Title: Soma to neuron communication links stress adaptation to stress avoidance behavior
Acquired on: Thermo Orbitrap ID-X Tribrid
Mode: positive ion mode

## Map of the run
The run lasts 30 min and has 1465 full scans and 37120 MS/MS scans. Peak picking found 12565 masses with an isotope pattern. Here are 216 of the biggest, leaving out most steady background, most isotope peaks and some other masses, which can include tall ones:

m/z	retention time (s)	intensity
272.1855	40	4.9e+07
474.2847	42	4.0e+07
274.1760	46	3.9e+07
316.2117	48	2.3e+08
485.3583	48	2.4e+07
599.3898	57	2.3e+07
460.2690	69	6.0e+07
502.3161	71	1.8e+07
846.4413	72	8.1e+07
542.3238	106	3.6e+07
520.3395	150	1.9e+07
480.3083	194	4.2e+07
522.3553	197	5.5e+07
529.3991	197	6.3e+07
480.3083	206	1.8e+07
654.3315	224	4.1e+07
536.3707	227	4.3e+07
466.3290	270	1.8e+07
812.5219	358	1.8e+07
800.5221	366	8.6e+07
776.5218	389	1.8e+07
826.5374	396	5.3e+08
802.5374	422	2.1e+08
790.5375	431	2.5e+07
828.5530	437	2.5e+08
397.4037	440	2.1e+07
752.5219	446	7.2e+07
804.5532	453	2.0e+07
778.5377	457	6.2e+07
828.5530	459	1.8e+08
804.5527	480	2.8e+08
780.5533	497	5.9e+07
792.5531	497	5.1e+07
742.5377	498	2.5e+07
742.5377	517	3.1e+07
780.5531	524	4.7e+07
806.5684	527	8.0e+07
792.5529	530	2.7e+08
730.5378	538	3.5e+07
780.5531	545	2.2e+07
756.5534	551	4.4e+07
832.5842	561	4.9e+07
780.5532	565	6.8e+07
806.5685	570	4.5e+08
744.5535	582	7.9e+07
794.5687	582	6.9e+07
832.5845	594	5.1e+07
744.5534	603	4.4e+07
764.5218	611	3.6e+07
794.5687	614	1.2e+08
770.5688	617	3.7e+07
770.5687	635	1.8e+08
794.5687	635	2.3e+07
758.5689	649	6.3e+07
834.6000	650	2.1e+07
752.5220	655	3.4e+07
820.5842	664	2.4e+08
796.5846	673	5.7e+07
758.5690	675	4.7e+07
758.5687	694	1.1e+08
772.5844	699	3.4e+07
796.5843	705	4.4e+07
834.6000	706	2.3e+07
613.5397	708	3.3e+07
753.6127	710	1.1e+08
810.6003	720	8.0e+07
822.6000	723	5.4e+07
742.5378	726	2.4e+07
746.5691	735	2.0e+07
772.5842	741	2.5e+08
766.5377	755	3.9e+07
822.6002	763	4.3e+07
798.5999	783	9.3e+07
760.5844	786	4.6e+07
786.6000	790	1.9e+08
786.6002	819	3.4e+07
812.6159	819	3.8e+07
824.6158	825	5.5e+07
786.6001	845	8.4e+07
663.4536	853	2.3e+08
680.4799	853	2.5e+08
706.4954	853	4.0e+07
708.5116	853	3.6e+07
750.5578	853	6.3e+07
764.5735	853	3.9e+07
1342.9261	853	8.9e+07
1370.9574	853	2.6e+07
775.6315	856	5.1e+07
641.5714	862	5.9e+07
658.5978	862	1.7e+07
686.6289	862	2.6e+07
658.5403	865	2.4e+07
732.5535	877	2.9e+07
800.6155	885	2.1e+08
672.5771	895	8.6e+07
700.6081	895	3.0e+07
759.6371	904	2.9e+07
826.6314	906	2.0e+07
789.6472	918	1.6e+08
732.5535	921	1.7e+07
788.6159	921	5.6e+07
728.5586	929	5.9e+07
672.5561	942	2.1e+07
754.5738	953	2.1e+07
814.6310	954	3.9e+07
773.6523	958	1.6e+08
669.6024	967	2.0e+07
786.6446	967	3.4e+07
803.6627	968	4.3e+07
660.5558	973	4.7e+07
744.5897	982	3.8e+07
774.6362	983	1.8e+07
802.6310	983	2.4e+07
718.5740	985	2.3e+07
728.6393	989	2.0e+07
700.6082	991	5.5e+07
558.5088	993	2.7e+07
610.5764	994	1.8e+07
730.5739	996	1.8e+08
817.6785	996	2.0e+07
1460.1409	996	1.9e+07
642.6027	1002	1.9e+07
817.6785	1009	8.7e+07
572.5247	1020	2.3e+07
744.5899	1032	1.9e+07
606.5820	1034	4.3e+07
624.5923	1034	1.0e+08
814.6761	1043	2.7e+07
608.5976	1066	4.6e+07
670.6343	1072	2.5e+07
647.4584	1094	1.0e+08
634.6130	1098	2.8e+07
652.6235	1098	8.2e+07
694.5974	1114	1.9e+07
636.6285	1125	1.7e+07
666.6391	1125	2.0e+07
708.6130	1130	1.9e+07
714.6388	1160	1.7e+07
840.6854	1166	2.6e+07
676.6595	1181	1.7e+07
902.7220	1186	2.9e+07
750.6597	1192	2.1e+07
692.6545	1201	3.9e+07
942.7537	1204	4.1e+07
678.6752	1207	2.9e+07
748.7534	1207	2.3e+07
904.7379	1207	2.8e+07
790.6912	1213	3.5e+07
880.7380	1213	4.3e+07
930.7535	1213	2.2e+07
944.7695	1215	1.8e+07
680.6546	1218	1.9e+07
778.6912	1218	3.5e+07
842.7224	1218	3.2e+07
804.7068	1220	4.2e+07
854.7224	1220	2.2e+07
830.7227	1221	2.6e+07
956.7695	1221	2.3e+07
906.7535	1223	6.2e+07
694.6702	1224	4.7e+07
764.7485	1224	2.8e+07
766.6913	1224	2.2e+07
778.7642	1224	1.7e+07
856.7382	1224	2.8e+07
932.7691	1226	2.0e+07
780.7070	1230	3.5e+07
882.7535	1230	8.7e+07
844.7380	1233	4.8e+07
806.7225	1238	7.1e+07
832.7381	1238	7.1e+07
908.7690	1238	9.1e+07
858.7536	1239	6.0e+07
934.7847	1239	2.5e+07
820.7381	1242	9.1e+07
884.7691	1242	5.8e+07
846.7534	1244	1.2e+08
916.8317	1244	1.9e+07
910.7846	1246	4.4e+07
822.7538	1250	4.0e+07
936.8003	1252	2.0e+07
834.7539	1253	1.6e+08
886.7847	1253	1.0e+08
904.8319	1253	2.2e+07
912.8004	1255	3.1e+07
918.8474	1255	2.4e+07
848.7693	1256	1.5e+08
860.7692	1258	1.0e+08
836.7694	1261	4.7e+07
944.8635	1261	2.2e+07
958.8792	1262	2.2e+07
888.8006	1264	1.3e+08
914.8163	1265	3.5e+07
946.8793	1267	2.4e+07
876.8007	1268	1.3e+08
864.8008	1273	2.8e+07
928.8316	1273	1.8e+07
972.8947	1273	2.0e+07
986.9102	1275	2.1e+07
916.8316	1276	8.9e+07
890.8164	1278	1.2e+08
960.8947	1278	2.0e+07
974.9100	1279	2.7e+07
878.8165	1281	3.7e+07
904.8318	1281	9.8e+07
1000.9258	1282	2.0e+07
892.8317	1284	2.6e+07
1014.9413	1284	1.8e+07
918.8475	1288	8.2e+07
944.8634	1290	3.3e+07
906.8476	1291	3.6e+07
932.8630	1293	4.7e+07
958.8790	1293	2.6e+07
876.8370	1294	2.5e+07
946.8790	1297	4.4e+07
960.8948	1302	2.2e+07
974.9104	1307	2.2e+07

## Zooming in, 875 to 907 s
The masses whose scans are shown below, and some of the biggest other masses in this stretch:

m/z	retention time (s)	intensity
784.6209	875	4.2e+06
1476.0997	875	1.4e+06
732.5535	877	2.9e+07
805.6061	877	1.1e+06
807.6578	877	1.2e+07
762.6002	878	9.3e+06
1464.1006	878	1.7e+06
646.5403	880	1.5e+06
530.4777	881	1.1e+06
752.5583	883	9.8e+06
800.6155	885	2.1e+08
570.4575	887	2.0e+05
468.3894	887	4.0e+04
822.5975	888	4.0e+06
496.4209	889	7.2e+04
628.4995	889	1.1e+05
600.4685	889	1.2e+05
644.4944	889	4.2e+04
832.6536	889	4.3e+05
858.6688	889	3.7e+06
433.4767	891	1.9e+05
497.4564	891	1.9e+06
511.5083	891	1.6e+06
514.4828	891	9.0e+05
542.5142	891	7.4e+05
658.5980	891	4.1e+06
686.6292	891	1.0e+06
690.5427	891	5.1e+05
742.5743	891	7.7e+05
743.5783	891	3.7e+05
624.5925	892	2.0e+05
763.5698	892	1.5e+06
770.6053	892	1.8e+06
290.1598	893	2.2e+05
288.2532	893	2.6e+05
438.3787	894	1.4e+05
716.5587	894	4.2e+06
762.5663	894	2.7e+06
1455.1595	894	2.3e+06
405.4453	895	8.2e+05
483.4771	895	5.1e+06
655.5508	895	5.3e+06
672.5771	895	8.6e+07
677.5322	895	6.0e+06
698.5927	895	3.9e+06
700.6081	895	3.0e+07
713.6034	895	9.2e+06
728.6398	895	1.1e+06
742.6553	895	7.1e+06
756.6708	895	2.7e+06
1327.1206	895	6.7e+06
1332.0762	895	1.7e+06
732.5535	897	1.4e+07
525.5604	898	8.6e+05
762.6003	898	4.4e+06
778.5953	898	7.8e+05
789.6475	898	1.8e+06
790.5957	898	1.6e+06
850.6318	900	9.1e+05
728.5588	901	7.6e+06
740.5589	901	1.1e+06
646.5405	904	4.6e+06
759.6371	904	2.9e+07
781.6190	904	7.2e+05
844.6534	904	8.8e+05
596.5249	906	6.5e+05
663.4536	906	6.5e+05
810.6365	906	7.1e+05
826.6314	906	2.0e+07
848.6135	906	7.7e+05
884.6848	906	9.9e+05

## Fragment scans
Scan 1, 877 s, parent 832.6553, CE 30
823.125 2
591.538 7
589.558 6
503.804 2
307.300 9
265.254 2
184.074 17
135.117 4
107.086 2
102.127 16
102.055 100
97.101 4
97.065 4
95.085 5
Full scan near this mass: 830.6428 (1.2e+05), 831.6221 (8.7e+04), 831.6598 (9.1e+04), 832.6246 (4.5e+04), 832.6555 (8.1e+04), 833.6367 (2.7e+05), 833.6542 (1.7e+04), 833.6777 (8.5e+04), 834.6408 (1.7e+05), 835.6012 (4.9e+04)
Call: Fragments with one fitting formula: 102.127 C6H16N+, 102.055 C4H8NO2+, 95.085 C7H11+.

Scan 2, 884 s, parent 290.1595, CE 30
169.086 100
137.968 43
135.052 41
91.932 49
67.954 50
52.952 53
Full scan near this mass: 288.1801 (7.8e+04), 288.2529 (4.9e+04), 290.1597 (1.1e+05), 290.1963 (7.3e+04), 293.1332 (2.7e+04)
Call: Best ion formula, uncertain: C13H24NO6+. This scan alone may not settle the call. Some main peaks are unassigned, so the spectrum may be mixed.

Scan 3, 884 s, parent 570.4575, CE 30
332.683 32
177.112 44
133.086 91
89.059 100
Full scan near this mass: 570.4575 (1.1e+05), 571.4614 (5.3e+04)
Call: Likely formula C29H60O9 ([M+NH4]+, ion C29H64NO9+). Confidence 0.72.
Fragment ions:
89.059 = C4H9O2+
133.086 = C6H13O3+
177.112 = C8H17O4+

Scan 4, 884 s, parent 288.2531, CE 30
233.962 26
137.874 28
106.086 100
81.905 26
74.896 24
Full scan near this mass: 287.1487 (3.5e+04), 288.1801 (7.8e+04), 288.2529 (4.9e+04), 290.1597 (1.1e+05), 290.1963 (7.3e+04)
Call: Tentatively Lauryl diethanolamide, CCCCCCCCCCCC(=O)N(CCO)CCO or a related isomer (C16H33NO3, [M+H]+). Some main peaks are unassigned, so the spectrum may be mixed. The spectrum may be mixed.

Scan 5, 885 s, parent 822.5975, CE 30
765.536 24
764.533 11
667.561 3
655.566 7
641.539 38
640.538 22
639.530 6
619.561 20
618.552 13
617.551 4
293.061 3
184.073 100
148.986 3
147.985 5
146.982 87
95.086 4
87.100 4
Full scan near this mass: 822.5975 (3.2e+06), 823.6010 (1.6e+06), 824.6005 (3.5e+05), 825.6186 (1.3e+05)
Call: Best ion formula, uncertain: C45H86NNaO8P+. Confidence 0.55.
Fragment ions:
146.982 = C2H5NaO4P+
619.561 = C38H76NaO4+
640.538 = C36H76NNaO4P+
655.566 = C43H75O4+
764.533 = C42H78NaO8P+•

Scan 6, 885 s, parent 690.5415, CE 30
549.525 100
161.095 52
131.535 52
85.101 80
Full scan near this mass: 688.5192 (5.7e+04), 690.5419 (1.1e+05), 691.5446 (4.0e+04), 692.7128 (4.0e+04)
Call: The ion is C38H77NO7P+. This scan alone may not settle the call.

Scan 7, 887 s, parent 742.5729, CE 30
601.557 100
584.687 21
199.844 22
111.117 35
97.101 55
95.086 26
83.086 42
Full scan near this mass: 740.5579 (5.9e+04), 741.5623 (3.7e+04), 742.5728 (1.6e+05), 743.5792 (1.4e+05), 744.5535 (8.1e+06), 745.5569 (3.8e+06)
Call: The ion is C42H81NO7P+. Confidence 0.97. Likely class: Glycerophospholipids.
Fragment ions:
83.086 = C6H11+
95.086 = C7H11+
97.101 = C7H13+
111.117 = C8H15+

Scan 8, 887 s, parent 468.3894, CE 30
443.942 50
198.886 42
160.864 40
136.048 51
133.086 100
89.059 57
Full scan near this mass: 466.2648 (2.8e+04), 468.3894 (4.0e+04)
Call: Best ion formula, uncertain: C24H54NO7+. Some main peaks are unassigned, so the spectrum may be mixed.

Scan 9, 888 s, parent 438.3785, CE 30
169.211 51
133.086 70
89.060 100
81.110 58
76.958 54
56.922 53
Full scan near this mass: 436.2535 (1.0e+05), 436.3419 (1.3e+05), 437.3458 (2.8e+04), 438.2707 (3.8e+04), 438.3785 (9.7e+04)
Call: Best ion formula, uncertain: C23H52NO6+. This scan alone may not settle the call. Some main peaks are unassigned, so the spectrum may be mixed.

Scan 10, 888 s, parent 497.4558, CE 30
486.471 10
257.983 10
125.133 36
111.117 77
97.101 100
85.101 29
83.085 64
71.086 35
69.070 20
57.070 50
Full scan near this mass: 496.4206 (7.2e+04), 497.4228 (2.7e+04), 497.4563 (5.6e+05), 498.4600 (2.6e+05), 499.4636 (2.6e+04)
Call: Best ion formula, uncertain: C31H61O4+. This scan alone may not settle the call. Confidence 0.81.
Fragment ions:
57.070 = C4H9+
69.070 = C5H9+
71.086 = C5H11+
83.085 = C6H11+
85.101 = C6H13+
97.101 = C7H13+
111.117 = C8H15+
125.133 = C9H17+

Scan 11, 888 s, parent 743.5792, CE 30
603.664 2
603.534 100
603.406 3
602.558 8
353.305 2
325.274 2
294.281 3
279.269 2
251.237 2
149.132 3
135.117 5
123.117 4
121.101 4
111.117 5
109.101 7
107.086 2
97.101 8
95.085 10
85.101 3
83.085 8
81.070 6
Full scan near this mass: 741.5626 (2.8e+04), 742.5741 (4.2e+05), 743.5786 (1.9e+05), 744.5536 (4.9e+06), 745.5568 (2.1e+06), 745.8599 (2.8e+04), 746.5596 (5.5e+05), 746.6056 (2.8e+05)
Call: Tentatively the lipid PE 37:1 (C42H82NO8P, [M+H-H2O]+). What was isolated is the M+1 isotope of that ion. Confidence 0.60.

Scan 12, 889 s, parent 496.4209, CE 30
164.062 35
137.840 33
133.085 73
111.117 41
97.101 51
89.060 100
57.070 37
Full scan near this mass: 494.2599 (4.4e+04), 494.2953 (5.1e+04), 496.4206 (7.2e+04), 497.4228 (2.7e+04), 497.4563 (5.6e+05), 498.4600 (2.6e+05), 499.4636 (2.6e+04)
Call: Likely formula C26H54O7 ([M+NH4]+, ion C26H58NO7+). This scan alone may not settle the call. Confidence 0.85.
Structure candidates for C26H54O7 [M+NH4]+, most likely first:
0.28 3,6,9,12,15,18-Hexaoxadotriacontan-1-ol, CCCCCCCCCCCCCCOCCOCCOCCOCCOCCOCCO
0.05 CCCCCCCCCCCCC(C)OCCOCCOCCOCCOCCOCCO (in silico)
0.67 something else
Fragment ions:
57.070 = C4H9+
97.101 = C7H13+
111.117 = C8H15+

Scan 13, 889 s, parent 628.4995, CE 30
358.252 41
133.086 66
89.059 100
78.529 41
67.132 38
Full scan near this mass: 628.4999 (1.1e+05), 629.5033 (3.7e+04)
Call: Tentatively CCCCCCCCCCCCCCOCCOCCOCCOCCOCCOCCOCCOCCOCCO or a related isomer (C32H66O10, [M+NH4]+). Confidence 0.51.
Structure candidates for C32H66O10 [M+NH4]+, most likely first:
0.37 CCCCCCCCCCCCCCOCCOCCOCCOCCOCCOCCOCCOCCOCCO
0.06 CCCCCCCCOCCOCCOCCOCCOCCOCCOCCOCCOCCOCCCCCC
0.05 CCCCCCCOCCOCCOCCOCCOCCOCCOCCOCCOCCOCCCCCCC
0.52 something else
Fragment ions:
89.059 = C4H9O2+
133.086 = C6H13O3+

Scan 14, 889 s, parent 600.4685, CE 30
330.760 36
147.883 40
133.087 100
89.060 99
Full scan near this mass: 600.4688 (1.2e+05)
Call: Best ion formula, uncertain: C30H66NO10+.

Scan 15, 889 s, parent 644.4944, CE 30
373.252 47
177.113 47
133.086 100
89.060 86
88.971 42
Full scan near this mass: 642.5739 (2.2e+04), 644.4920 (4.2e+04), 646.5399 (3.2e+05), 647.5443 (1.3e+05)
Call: Likely CCCCCCCCCCCCOCCOCCOCCOCCOCCOCCOCCOCCOCCOCCO or a close isomer (C32H66O11, [M+NH4]+). Confidence 0.71.
Fragment ions:
89.060 = C4H9O2+
133.086 = C6H13O3+

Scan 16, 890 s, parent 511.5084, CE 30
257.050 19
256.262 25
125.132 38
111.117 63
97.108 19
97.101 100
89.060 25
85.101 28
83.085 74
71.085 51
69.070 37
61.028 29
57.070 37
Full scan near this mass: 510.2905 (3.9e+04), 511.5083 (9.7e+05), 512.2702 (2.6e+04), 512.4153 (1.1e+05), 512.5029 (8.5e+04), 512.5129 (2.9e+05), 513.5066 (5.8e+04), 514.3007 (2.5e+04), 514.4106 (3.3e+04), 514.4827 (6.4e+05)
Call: Best ion formula, uncertain: C33H67O3+. Confidence 0.78.
Fragment ions:
57.070 = C4H9+
61.028 = C2H5O2+
69.070 = C5H9+
71.085 = C5H11+
83.085 = C6H11+
85.101 = C6H13+
97.101 = C7H13+
111.117 = C8H15+
125.132 = C9H17+

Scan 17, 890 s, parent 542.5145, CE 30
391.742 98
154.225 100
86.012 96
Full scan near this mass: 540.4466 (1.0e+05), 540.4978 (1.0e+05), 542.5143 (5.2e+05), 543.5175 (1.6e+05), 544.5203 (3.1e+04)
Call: Best ion formula, uncertain: C33H68NO4+. This scan alone may not settle the call. Some main peaks are unassigned, so the spectrum may be mixed.

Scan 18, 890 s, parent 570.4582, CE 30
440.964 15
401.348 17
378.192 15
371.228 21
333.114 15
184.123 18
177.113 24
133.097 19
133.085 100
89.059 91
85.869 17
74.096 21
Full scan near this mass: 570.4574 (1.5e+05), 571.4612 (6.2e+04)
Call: The ion is C29H64NO9+. Confidence 0.92. Likely class: Organooxygen compounds. This scan alone may not settle the call.
Fragment ions:
89.059 = C4H9O2+
133.085 = C6H13O3+

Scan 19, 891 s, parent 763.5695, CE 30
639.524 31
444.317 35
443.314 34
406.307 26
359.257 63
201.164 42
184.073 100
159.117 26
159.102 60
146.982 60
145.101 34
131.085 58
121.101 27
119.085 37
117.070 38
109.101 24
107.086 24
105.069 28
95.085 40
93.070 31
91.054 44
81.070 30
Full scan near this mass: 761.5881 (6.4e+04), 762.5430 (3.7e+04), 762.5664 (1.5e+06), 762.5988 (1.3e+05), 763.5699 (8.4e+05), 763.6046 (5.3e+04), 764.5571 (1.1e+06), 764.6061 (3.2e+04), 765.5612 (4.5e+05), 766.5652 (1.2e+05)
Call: Best ion formula, uncertain: C41H81NO9P+. What was isolated is the M+1 isotope of that ion. Confidence 0.52.

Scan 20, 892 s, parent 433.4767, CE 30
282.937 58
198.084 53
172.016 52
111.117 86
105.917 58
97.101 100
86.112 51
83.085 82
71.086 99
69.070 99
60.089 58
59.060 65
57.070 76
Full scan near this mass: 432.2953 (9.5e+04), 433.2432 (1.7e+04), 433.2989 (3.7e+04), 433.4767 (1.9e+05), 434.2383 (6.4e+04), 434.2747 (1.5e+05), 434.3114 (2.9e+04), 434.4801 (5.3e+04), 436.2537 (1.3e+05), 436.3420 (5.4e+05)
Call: Best ion formula, uncertain: C31H61+. This scan alone may not settle the call. Confidence 0.70. The spectrum may be mixed.
Fragment ions:
57.070 = C4H9+
69.070 = C5H9+
71.086 = C5H11+
83.085 = C6H11+
97.101 = C7H13+
111.117 = C8H15+

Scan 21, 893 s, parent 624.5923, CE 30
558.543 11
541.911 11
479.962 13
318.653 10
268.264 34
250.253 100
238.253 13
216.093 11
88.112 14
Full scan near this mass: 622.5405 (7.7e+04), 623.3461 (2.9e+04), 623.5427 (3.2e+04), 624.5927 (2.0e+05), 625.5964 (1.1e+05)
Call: Tentatively the lipid Cer 39:1;O3 (C39H77NO4, [M+H]+). Confidence 0.69.
Fragment ions:
88.112 = C5H14N+
238.253 = C16H32N+
250.253 = C17H32N+
558.543 = C34H72NO4+ loss of C5H6

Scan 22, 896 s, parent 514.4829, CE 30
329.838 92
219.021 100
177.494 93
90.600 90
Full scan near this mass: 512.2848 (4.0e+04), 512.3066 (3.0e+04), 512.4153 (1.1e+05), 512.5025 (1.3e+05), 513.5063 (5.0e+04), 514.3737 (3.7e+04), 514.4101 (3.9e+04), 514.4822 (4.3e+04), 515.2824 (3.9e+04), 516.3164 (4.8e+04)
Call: The ion is C31H64NO4+. This scan alone may not settle the call. Some main peaks are unassigned, so the spectrum may be mixed. The spectrum may be mixed.

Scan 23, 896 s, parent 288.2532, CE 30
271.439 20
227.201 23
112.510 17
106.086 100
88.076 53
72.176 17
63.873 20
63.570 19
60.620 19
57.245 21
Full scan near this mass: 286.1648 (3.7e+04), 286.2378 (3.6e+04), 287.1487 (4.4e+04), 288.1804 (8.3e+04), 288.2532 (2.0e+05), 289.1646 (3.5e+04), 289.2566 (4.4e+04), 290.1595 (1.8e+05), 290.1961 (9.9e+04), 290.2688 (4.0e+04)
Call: Lauryl diethanolamide, CCCCCCCCCCCC(=O)N(CCO)CCO or a close isomer (C16H33NO3, [M+H]+). Confidence 0.99. Likely class: Fatty Acyls.
Structure candidates for C16H33NO3 [M+H]+, most likely first:
0.16 Lauryl diethanolamide, CCCCCCCCCCCC(=O)N(CCO)CCO
0.84 something else
Fragment ions:
88.076 = C4H10NO+
106.086 = C4H12NO2+
227.201 = C14H27O2+ loss of C2H7NO

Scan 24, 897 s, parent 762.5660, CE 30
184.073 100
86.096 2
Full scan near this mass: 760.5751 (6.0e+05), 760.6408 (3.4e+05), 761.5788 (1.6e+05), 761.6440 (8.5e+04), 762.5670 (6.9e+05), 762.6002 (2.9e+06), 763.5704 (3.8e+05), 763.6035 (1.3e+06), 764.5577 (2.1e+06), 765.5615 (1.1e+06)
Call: Tentatively the lipid PC 33:1;O (C41H81NO9P, [M]+). Confidence 0.87. The spectrum may be mixed.
Fragment ions:
184.073 = C5H15NO4P+

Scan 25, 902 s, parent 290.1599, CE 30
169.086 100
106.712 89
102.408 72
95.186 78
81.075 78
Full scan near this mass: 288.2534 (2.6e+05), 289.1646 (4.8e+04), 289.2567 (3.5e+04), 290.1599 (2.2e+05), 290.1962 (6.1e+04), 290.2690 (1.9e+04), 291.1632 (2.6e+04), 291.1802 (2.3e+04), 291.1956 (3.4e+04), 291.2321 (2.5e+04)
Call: The ion is C13H24NO6+. This scan alone may not settle the call. Some main peaks are unassigned, so the spectrum may be mixed.

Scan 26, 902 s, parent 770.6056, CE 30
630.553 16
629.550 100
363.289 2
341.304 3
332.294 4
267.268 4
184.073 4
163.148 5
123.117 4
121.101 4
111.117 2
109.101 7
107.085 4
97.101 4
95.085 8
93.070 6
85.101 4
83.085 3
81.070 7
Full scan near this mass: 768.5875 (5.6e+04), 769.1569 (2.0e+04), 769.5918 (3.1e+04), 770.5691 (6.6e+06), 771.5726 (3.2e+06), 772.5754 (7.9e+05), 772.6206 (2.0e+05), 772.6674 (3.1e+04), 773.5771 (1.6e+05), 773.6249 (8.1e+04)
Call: Best ion formula, uncertain: C44H85NO7P+. This scan alone may not settle the call. Confidence 0.77. The spectrum may be mixed.
Fragment ions:
81.070 = C6H9+
85.101 = C6H13+
93.070 = C7H9+
95.085 = C7H11+
97.101 = C7H13+
107.085 = C8H11+
109.101 = C8H13+
121.101 = C9H13+
163.148 = C12H19+
184.073 = C5H15NO4P+
629.550 = C41H73O4+

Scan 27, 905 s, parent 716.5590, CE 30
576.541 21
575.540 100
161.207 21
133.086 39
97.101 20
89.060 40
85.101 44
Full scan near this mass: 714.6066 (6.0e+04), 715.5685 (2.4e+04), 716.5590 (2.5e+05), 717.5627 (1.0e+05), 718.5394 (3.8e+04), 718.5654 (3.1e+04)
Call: Best ion formula, uncertain: C40H79NO7P+.
Fragment ions:
85.101 = C6H13+
97.101 = C7H13+

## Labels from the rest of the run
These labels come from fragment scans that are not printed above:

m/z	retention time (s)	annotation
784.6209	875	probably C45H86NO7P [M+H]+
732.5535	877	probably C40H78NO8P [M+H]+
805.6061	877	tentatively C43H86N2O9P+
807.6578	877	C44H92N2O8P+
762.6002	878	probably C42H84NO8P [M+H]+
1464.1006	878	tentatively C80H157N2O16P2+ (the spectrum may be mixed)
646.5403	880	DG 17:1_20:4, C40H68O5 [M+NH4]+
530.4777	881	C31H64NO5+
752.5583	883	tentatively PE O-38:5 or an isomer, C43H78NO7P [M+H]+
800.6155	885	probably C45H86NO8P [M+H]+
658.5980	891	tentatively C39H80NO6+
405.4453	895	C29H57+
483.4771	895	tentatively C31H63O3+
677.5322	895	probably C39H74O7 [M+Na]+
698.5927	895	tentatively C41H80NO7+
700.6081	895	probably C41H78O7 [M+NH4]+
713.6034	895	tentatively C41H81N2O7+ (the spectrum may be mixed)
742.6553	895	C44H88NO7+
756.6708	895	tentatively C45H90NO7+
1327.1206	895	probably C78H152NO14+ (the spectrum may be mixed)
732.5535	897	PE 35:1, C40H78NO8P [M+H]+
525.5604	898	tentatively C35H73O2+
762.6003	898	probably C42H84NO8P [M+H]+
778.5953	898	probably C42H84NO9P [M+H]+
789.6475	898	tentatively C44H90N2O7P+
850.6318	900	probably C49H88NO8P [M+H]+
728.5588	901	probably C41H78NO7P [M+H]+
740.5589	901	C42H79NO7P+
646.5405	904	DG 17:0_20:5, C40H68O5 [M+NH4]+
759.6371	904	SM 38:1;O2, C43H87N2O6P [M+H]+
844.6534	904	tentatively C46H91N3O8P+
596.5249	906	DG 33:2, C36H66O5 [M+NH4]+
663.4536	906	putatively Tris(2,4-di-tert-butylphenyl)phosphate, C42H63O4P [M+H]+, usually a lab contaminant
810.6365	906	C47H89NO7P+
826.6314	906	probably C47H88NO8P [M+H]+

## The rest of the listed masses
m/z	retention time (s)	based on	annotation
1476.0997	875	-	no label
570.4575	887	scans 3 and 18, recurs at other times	probably C29H60O9 [M+NH4]+ (perhaps background, or a peak's tail)
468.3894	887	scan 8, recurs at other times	tentatively C24H54NO7+ (the spectrum may be mixed) (perhaps background, or a peak's tail)
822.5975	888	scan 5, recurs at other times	tentatively C45H86NNaO8P+ (perhaps background, or a peak's tail)
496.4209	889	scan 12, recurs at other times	probably C26H54O7 [M+NH4]+ (perhaps background, or a peak's tail)
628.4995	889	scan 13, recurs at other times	tentatively CCCCCCCCCCCCCCOCCOCCOCCOCCOCCOCCOCCOCCOCCO or an isomer, C32H66O10 [M+NH4]+, usually a lab contaminant (perhaps background, or a peak's tail)
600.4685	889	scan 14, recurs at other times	tentatively C30H66NO10+ (perhaps background, or a peak's tail)
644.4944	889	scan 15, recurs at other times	likely CCCCCCCCCCCCOCCOCCOCCOCCOCCOCCOCCOCCOCCOCCO or an isomer, C32H66O11 [M+NH4]+, usually a lab contaminant (perhaps background, or a peak's tail)
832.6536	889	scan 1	no label
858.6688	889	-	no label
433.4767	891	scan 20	tentatively C31H61+ (the spectrum may be mixed)
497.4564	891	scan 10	tentatively C31H61O4+
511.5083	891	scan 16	tentatively C33H67O3+
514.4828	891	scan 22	probably C31H64NO4+ (the spectrum may be mixed)
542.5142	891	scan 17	tentatively C33H68NO4+ (the spectrum may be mixed)
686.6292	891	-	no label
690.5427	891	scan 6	probably C38H77NO7P+
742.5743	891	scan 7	C42H81NO7P+
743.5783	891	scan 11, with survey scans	probably an isotope peak of 742.5743
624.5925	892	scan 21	tentatively Cer 39:1;O3, C39H77NO4 [M+H]+
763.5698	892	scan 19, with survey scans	probably an isotope peak of 762.5663
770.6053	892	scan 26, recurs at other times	tentatively C44H85NO7P+ (the spectrum may be mixed) (perhaps background, or a peak's tail)
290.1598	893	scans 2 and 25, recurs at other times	tentatively C13H24NO6+ (the spectrum may be mixed) (perhaps background, or a peak's tail)
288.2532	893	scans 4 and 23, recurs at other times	Lauryl diethanolamide or an isomer, C16H33NO3 [M+H]+, usually a lab contaminant (perhaps background, or a peak's tail)
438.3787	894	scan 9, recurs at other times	tentatively C23H52NO6+ (the spectrum may be mixed) (perhaps background, or a peak's tail)
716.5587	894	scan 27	tentatively C40H79NO7P+
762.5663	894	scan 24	tentatively PC 33:1;O, C41H81NO9P [M]+ (the spectrum may be mixed)
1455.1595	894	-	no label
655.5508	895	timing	probably [M+H]+ of the molecule that gives 677.5322 (C39H74O7)
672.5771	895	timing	probably [M+NH4]+ of the molecule that gives 677.5322 (C39H74O7)
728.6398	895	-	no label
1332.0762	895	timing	probably [2M+Na]+ of the molecule that gives 677.5322 (C39H74O7)
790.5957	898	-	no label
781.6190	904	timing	probably [M+Na]+ of the molecule that gives 759.6371 (SM 38:1;O2)
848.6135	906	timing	probably [M+Na]+ of the molecule that gives 826.6314 (C47H88NO8P)
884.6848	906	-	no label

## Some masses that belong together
- At 895 s, 4 masses probably come from one molecule, C39H74O7: 677.5322 [M+Na]+, 655.5508 [M+H]+, 672.5771 [M+NH4]+ and 1332.0762 [2M+Na]+.
- At 904 s, 2 masses probably come from one molecule, SM 38:1;O2 (C43H87N2O6P): 759.6371 [M+H]+ and 781.6190 [M+Na]+.
- At 906 s, 2 masses probably come from one molecule, C47H88NO8P: 826.6314 [M+H]+ and 848.6135 [M+Na]+.